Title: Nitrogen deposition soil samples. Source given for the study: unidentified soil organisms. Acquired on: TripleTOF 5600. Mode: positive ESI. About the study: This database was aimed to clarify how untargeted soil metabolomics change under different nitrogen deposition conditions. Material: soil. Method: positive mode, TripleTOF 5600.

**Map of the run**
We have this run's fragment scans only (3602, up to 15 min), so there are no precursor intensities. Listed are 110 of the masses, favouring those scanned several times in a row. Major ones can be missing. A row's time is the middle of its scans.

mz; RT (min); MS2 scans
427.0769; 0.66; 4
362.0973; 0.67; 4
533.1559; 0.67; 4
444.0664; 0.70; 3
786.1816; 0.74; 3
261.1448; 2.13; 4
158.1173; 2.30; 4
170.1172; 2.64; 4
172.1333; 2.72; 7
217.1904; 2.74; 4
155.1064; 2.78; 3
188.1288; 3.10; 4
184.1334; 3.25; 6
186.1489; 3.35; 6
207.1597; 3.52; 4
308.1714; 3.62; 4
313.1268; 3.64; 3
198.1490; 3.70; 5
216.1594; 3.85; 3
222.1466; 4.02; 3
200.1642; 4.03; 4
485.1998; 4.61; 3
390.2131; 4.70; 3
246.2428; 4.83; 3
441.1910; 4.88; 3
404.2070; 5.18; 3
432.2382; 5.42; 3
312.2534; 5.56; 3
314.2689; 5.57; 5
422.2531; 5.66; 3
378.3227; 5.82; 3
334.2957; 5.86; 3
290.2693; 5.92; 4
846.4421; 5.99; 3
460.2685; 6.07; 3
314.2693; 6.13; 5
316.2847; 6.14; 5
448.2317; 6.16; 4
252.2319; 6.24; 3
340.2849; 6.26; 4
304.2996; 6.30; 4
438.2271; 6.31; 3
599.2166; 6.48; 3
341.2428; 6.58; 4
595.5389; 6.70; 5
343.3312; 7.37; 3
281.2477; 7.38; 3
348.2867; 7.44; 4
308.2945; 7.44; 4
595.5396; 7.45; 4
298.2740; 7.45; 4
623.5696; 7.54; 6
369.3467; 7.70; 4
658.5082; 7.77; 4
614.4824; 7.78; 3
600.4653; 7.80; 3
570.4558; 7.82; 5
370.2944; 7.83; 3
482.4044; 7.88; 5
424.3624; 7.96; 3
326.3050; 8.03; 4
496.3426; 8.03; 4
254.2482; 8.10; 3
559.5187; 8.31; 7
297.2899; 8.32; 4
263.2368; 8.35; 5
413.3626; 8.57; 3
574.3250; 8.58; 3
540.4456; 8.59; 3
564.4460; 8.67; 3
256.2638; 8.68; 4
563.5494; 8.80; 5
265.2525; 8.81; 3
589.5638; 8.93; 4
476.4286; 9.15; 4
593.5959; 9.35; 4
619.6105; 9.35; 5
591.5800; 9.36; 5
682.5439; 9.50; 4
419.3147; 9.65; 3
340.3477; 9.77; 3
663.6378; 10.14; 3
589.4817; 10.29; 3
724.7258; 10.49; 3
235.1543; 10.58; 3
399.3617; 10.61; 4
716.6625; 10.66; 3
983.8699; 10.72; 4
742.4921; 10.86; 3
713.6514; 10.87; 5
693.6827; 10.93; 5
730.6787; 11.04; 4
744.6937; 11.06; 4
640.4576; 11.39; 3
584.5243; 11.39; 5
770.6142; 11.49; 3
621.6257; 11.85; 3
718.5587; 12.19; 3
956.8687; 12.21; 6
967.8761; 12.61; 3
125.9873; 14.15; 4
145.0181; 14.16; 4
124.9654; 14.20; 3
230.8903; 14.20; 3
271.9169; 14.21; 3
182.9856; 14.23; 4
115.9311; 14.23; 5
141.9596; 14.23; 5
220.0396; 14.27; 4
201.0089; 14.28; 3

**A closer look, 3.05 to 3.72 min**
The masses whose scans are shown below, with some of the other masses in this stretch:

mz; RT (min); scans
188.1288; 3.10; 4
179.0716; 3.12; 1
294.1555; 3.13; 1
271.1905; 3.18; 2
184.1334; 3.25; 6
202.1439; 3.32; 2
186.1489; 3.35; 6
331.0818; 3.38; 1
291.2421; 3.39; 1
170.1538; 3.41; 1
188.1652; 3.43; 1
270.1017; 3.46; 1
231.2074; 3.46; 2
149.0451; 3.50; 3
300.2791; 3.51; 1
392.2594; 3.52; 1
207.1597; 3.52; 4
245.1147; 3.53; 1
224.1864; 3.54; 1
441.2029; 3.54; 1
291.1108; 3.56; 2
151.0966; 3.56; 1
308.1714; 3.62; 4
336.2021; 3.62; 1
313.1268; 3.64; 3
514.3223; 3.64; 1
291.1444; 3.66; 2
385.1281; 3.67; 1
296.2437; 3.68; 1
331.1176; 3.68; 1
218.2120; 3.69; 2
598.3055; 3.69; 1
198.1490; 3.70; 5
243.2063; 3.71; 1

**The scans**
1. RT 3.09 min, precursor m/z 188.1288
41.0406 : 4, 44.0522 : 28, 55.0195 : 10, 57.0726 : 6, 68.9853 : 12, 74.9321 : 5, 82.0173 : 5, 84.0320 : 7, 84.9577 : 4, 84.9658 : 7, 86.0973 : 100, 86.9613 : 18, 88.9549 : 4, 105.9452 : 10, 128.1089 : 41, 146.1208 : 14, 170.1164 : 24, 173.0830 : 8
Losses from the precursor: C2H4O2 to 128.1089. Low-mass fragments fit 86.0973 C5H12N+.

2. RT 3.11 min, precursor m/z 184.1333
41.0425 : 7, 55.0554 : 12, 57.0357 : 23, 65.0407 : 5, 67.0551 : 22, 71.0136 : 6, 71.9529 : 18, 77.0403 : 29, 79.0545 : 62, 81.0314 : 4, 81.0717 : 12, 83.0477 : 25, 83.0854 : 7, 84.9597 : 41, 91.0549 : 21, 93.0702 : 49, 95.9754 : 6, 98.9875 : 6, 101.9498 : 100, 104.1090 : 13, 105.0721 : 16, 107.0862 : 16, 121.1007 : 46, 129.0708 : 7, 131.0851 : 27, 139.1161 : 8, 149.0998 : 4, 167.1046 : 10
Ion formula C10H18NO2+; adduct and structure open.
Annotated peaks: 55.0554 C4H7+ | 67.0551 C5H7+ | 71.0136 C3H3O2+ | 79.0545 C6H7+ | 83.0477 C5H7O+ | 83.0854 C6H11+ | 91.0549 C7H7+ | 93.0702 C7H9+ | 107.0862 C8H11+ | 121.1007 C9H13+ | 131.0851 C10H11+

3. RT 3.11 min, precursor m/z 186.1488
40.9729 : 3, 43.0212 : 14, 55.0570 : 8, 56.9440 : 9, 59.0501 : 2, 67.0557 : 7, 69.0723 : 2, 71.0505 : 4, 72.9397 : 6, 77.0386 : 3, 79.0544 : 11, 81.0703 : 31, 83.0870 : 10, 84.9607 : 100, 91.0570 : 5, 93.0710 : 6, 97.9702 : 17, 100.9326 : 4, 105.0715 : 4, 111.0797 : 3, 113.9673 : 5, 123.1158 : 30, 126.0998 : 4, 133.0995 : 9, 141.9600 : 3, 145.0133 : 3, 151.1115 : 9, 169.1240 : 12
Ion formula C10H20NO2+; adduct and structure open. Much of the strong signal is not assigned to this ion.

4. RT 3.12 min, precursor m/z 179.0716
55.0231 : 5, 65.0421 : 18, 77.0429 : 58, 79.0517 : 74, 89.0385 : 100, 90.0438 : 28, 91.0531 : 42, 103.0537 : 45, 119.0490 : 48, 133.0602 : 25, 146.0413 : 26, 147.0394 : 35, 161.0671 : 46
Ion formula C10H11O3+; adduct and structure open. Much of the strong signal is not assigned to this ion.

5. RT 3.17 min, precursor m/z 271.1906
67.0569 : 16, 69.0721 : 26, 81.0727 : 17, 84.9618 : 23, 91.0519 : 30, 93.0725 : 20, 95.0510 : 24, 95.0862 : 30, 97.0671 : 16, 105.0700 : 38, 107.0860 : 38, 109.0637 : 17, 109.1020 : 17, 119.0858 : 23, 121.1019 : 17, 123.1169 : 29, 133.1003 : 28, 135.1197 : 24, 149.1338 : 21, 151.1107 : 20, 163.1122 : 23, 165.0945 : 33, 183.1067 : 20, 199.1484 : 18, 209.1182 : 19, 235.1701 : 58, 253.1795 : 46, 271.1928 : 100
C15H27O4+; most likely C15H26O4 as [M+H]+. No structure assigned.
Annotated peaks: 95.0862 C7H11+ | 105.0700 C8H9+ | 107.0860 C8H11+ | 109.0637 C7H9O+ | 109.1020 C8H13+ | 119.0858 C9H11+ | 121.1019 C9H13+ | 123.1169 C9H15+ | 133.1003 C10H13+ | 149.1338 C11H17+ | 151.1107 C10H15O+ | 199.1484 C15H19+ | 209.1182 C12H17O3+ | 235.1701 C15H23O2+ | 253.1795 C15H25O3+ | 271.1928 C15H27O4+ (precursor)

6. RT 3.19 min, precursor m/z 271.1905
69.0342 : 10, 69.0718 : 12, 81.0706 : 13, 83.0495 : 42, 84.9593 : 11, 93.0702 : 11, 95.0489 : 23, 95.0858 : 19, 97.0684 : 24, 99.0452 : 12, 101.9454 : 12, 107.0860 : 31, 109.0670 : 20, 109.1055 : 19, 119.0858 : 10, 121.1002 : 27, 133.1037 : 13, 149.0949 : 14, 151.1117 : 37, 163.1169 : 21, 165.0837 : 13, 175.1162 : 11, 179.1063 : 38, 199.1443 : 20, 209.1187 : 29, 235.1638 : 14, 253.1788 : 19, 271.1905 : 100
Ion formula C15H27O4+; adduct and structure open.

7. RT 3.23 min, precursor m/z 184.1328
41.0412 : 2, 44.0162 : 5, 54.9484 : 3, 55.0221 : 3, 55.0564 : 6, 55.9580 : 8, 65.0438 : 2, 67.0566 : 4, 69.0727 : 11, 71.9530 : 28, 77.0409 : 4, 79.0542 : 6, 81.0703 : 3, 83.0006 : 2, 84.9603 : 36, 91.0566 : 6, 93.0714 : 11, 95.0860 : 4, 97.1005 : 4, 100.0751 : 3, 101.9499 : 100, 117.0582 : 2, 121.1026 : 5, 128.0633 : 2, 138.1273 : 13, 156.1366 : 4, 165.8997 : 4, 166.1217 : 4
Ion formula C10H18NO2+; adduct and structure open. Much of the strong signal is not assigned to this ion.

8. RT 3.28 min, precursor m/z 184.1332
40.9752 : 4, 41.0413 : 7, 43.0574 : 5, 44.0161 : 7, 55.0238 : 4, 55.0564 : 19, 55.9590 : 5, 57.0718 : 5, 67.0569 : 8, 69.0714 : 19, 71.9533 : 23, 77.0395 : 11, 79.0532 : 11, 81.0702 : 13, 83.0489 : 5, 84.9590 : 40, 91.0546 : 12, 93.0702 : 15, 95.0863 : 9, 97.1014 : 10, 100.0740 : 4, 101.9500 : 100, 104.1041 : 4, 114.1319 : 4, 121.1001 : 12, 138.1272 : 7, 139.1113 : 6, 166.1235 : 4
Ion formula C10H18NO2+; adduct and structure open. Much of the strong signal is not assigned to this ion.

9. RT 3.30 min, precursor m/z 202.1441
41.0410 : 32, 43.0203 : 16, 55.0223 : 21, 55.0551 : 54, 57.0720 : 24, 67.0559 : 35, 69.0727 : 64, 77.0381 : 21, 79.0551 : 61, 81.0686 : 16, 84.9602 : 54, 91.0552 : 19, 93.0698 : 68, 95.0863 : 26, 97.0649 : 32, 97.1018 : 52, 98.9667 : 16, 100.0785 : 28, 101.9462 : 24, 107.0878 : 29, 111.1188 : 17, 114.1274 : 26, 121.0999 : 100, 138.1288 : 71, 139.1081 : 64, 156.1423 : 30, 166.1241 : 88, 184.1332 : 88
C10H20NO3+; most likely C10H19NO3 as [M+H]+. No structure assigned. Likely class: Fatty Acyls. This scan alone may not settle the call.
Annotated peaks: 55.0551 C4H7+ | 77.0381 C6H5+ | 79.0551 C6H7+ | 81.0686 C6H9+ | 91.0552 C7H7+ | 93.0698 C7H9+ | 95.0863 C7H11+ | 97.0649 C6H9O+ | 97.1018 C7H13+ | 114.1274 C7H16N+ | 121.0999 C9H13+ | 138.1288 C9H16N+ | 166.1241 C10H16NO+ | 184.1332 C10H18NO2+
Structure candidates for C10H19NO3 [M+H]+, most likely first: 10-amino-10-oxodecanoic acid, NC(=O)CCCCCCCCC(=O)O: 0.39 | not listed: 0.61

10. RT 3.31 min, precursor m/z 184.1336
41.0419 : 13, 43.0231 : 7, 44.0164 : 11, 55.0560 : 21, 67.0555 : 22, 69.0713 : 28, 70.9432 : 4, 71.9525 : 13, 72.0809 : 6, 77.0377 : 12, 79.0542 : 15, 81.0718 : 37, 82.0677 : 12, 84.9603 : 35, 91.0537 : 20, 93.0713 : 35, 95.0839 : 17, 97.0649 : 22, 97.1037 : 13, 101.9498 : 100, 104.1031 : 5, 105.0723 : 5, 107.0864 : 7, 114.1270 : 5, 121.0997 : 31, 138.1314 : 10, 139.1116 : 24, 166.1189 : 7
Elutes with scan 9, and together they fit one molecule, C10H19NO3, as [M+H]+ there and [M+H-H2O]+ here. That would make the ion C10H18NO2+.

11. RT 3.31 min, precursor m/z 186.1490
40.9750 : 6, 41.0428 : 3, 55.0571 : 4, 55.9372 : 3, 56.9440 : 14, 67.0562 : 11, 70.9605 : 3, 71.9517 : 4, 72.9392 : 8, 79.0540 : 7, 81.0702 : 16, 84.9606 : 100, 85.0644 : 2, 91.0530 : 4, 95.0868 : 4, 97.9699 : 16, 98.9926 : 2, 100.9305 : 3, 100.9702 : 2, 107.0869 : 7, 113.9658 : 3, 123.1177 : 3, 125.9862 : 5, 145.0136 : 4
Ion formula C10H20NO2+; adduct and structure open. Much of the strong signal is not assigned to this ion.

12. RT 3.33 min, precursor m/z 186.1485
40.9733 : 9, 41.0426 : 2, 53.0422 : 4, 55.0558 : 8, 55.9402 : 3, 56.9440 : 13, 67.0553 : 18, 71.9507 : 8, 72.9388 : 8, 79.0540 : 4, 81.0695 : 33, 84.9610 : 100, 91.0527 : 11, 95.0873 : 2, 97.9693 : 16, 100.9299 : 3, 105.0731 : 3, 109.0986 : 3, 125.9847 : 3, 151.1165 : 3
Ion formula C10H20NO2+; adduct and structure open. Much of the strong signal is not assigned to this ion.

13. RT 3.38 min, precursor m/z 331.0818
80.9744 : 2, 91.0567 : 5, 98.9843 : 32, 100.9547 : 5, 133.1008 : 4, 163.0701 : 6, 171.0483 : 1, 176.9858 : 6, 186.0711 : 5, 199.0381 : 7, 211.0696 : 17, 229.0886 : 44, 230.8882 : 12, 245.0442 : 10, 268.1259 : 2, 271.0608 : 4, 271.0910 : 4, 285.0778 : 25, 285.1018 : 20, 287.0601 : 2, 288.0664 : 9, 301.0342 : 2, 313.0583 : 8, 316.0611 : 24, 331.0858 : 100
Losses from the precursor: CH2O2 to 285.0778, C5H8O4 to 199.0381.

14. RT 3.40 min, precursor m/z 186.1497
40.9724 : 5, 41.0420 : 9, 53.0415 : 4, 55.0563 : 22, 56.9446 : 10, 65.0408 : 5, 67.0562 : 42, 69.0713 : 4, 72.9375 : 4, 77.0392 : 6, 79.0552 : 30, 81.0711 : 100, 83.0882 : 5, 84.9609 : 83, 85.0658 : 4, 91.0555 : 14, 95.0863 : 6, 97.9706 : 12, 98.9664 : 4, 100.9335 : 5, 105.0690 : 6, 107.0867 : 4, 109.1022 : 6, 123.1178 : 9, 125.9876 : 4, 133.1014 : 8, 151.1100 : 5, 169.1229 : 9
Ion formula C10H20NO2+; adduct and structure open. Much of the strong signal is not assigned to this ion.

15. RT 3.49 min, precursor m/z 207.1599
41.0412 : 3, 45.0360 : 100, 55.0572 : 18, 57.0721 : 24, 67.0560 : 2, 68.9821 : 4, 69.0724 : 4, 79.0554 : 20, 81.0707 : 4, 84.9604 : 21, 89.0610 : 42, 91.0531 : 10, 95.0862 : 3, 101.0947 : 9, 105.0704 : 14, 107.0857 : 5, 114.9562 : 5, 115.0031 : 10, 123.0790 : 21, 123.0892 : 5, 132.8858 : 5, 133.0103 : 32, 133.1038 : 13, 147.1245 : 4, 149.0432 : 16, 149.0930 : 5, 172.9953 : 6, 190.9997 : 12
[M+H]+ of C10H22O4; best candidate, uncertain: Triethylene glycol monobutyl ether, CCCCOCCOCCOCCO. Much of the strong signal is not assigned to this ion.

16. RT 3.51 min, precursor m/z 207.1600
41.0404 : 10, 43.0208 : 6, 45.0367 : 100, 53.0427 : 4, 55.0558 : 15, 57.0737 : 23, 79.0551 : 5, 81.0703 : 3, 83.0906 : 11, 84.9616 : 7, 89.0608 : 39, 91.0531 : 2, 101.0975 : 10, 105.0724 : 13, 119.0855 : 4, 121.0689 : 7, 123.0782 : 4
[M+H]+ of C10H22O4; best candidate, uncertain: Triethylene glycol monobutyl ether, CCCCOCCOCCOCCO. Much of the strong signal is not assigned to this ion.

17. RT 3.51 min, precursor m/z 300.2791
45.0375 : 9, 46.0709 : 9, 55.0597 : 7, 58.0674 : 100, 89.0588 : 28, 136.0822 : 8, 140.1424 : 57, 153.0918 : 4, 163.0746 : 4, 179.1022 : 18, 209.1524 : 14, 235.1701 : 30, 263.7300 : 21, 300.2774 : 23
Low-mass fragments fit 89.0588 C4H9O2+.

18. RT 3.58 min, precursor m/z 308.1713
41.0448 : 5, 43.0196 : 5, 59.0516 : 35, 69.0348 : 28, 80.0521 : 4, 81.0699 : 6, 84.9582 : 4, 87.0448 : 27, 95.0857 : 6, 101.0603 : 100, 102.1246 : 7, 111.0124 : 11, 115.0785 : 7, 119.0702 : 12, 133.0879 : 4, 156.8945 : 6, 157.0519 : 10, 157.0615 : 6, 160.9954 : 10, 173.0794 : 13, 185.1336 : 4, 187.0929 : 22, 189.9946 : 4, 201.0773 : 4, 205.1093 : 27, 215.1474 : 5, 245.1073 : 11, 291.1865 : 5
Ion formula C13H26NO7+; adduct and structure open. This scan alone may not settle the call.
Annotated peaks: 69.0348 C4H5O+ | 81.0699 C6H9+ | 87.0448 C4H7O2+ | 95.0857 C7H11+ | 101.0603 C5H9O2+ | 119.0702 C5H11O3+ | 173.0794 C8H13O4+

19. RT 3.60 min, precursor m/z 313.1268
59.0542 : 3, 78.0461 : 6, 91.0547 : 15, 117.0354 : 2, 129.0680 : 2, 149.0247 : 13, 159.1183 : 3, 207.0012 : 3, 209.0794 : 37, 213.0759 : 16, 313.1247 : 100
Ion formula probably C13H22NaO7+.
Annotated peaks: 91.0547 C7H7+ | 149.0247 C8H5O3+ | 159.1183 C12H15+ | 213.0759 C10H13O5+ | 313.1247 C13H22NaO7+ (precursor)
Structure candidates for C13H22O7 [M+Na]+, most likely first: COC(=O)CC(C)OC(=O)CC(C)OC(=O)CC(C)O: 0.14 | not listed: 0.86

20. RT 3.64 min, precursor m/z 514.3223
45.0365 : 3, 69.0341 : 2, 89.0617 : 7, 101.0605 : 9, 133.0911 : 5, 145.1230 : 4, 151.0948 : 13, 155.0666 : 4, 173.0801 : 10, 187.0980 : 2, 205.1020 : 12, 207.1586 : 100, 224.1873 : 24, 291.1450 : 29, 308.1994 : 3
C23H48NO11+; most likely C23H44O11 as [M+NH4]+. No structure assigned.
Annotated peaks: 101.0605 C5H9O2+ | 173.0801 C8H13O4+ | 205.1020 C16H13+ | 207.1586 C10H23O4+

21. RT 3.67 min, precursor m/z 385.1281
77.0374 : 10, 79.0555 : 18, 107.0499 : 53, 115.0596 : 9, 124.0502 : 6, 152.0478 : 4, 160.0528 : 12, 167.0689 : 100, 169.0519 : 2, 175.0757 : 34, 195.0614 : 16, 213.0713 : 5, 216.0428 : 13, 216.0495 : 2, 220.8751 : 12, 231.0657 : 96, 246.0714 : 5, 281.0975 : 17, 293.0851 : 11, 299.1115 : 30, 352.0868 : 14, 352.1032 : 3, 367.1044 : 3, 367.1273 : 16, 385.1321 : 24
C21H21O7+; most likely C21H20O7 as [M+H]+. No structure assigned.
Annotated peaks: 77.0374 C6H5+ | 79.0555 C6H7+ | 107.0499 C7H7O+ | 167.0689 C9H11O3+ | 175.0757 C11H11O2+ | 231.0657 C13H11O4+ | 385.1321 C21H21O7+ (precursor)

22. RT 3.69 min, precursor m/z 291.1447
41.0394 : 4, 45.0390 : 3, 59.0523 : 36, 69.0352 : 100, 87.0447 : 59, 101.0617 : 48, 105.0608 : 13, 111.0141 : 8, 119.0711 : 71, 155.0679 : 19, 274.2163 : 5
Ion formula C13H23O7+; adduct and structure open. This scan alone may not settle the call. Much of the strong signal is not assigned to this ion.

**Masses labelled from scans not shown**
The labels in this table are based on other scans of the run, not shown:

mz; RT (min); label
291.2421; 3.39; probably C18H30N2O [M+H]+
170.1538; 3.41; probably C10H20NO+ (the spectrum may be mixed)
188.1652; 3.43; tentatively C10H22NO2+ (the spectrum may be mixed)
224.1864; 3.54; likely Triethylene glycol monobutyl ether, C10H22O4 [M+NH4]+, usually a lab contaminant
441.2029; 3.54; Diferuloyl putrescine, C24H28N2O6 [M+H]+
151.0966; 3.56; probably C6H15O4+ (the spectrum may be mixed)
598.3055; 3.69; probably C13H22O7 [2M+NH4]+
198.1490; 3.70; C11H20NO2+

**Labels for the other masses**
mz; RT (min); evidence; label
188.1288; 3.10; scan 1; unassigned
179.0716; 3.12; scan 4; probably C10H11O3+ (the spectrum may be mixed)
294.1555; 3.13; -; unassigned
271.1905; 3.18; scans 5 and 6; probably C15H26O4 [M+H]+
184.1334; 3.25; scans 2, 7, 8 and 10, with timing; probably [M+H-H2O]+ of the molecule that gives 202.1439 (C10H19NO3)
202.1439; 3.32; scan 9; probably C10H19NO3 [M+H]+
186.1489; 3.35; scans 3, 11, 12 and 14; probably C10H20NO2+ (the spectrum may be mixed)
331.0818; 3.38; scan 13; unassigned
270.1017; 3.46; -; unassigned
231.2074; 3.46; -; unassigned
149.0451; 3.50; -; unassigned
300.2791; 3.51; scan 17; unassigned
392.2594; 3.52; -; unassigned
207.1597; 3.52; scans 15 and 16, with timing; probably [M+H]+ of the molecule that gives 224.1864 (likely Triethylene glycol monobutyl ether), usually a lab contaminant
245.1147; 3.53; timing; probably [M+K]+ of the molecule that gives 224.1864 (likely Triethylene glycol monobutyl ether), usually a lab contaminant
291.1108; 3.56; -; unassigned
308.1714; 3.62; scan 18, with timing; probably [M+NH4]+ of the molecule that gives 598.3055 (C13H22O7)
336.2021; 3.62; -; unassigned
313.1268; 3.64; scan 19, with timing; probably [M+Na]+ of the molecule that gives 598.3055 (C13H22O7)
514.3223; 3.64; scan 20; probably C23H44O11 [M+NH4]+
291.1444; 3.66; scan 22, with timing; probably [M+H]+ of the molecule that gives 598.3055 (C13H22O7)
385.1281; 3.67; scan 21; probably C21H20O7 [M+H]+
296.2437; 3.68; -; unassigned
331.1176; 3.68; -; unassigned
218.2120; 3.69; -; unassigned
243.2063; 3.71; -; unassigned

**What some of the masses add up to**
- At 3.32 min, 2 masses probably come from one molecule, C10H19NO3: 202.1439 [M+H]+ and 184.1334 [M+H-H2O]+.
- At 3.54 min, 3 masses probably come from one molecule, likely Triethylene glycol monobutyl ether (C10H22O4), usually a lab contaminant: 224.1864 [M+NH4]+, 207.1597 [M+H]+ and 245.1147 [M+K]+.
- At 3.69 min, 4 masses probably come from one molecule, C13H22O7: 598.3055 [2M+NH4]+, 291.1444 [M+H]+, 313.1268 [M+Na]+ and 308.1714 [M+NH4]+.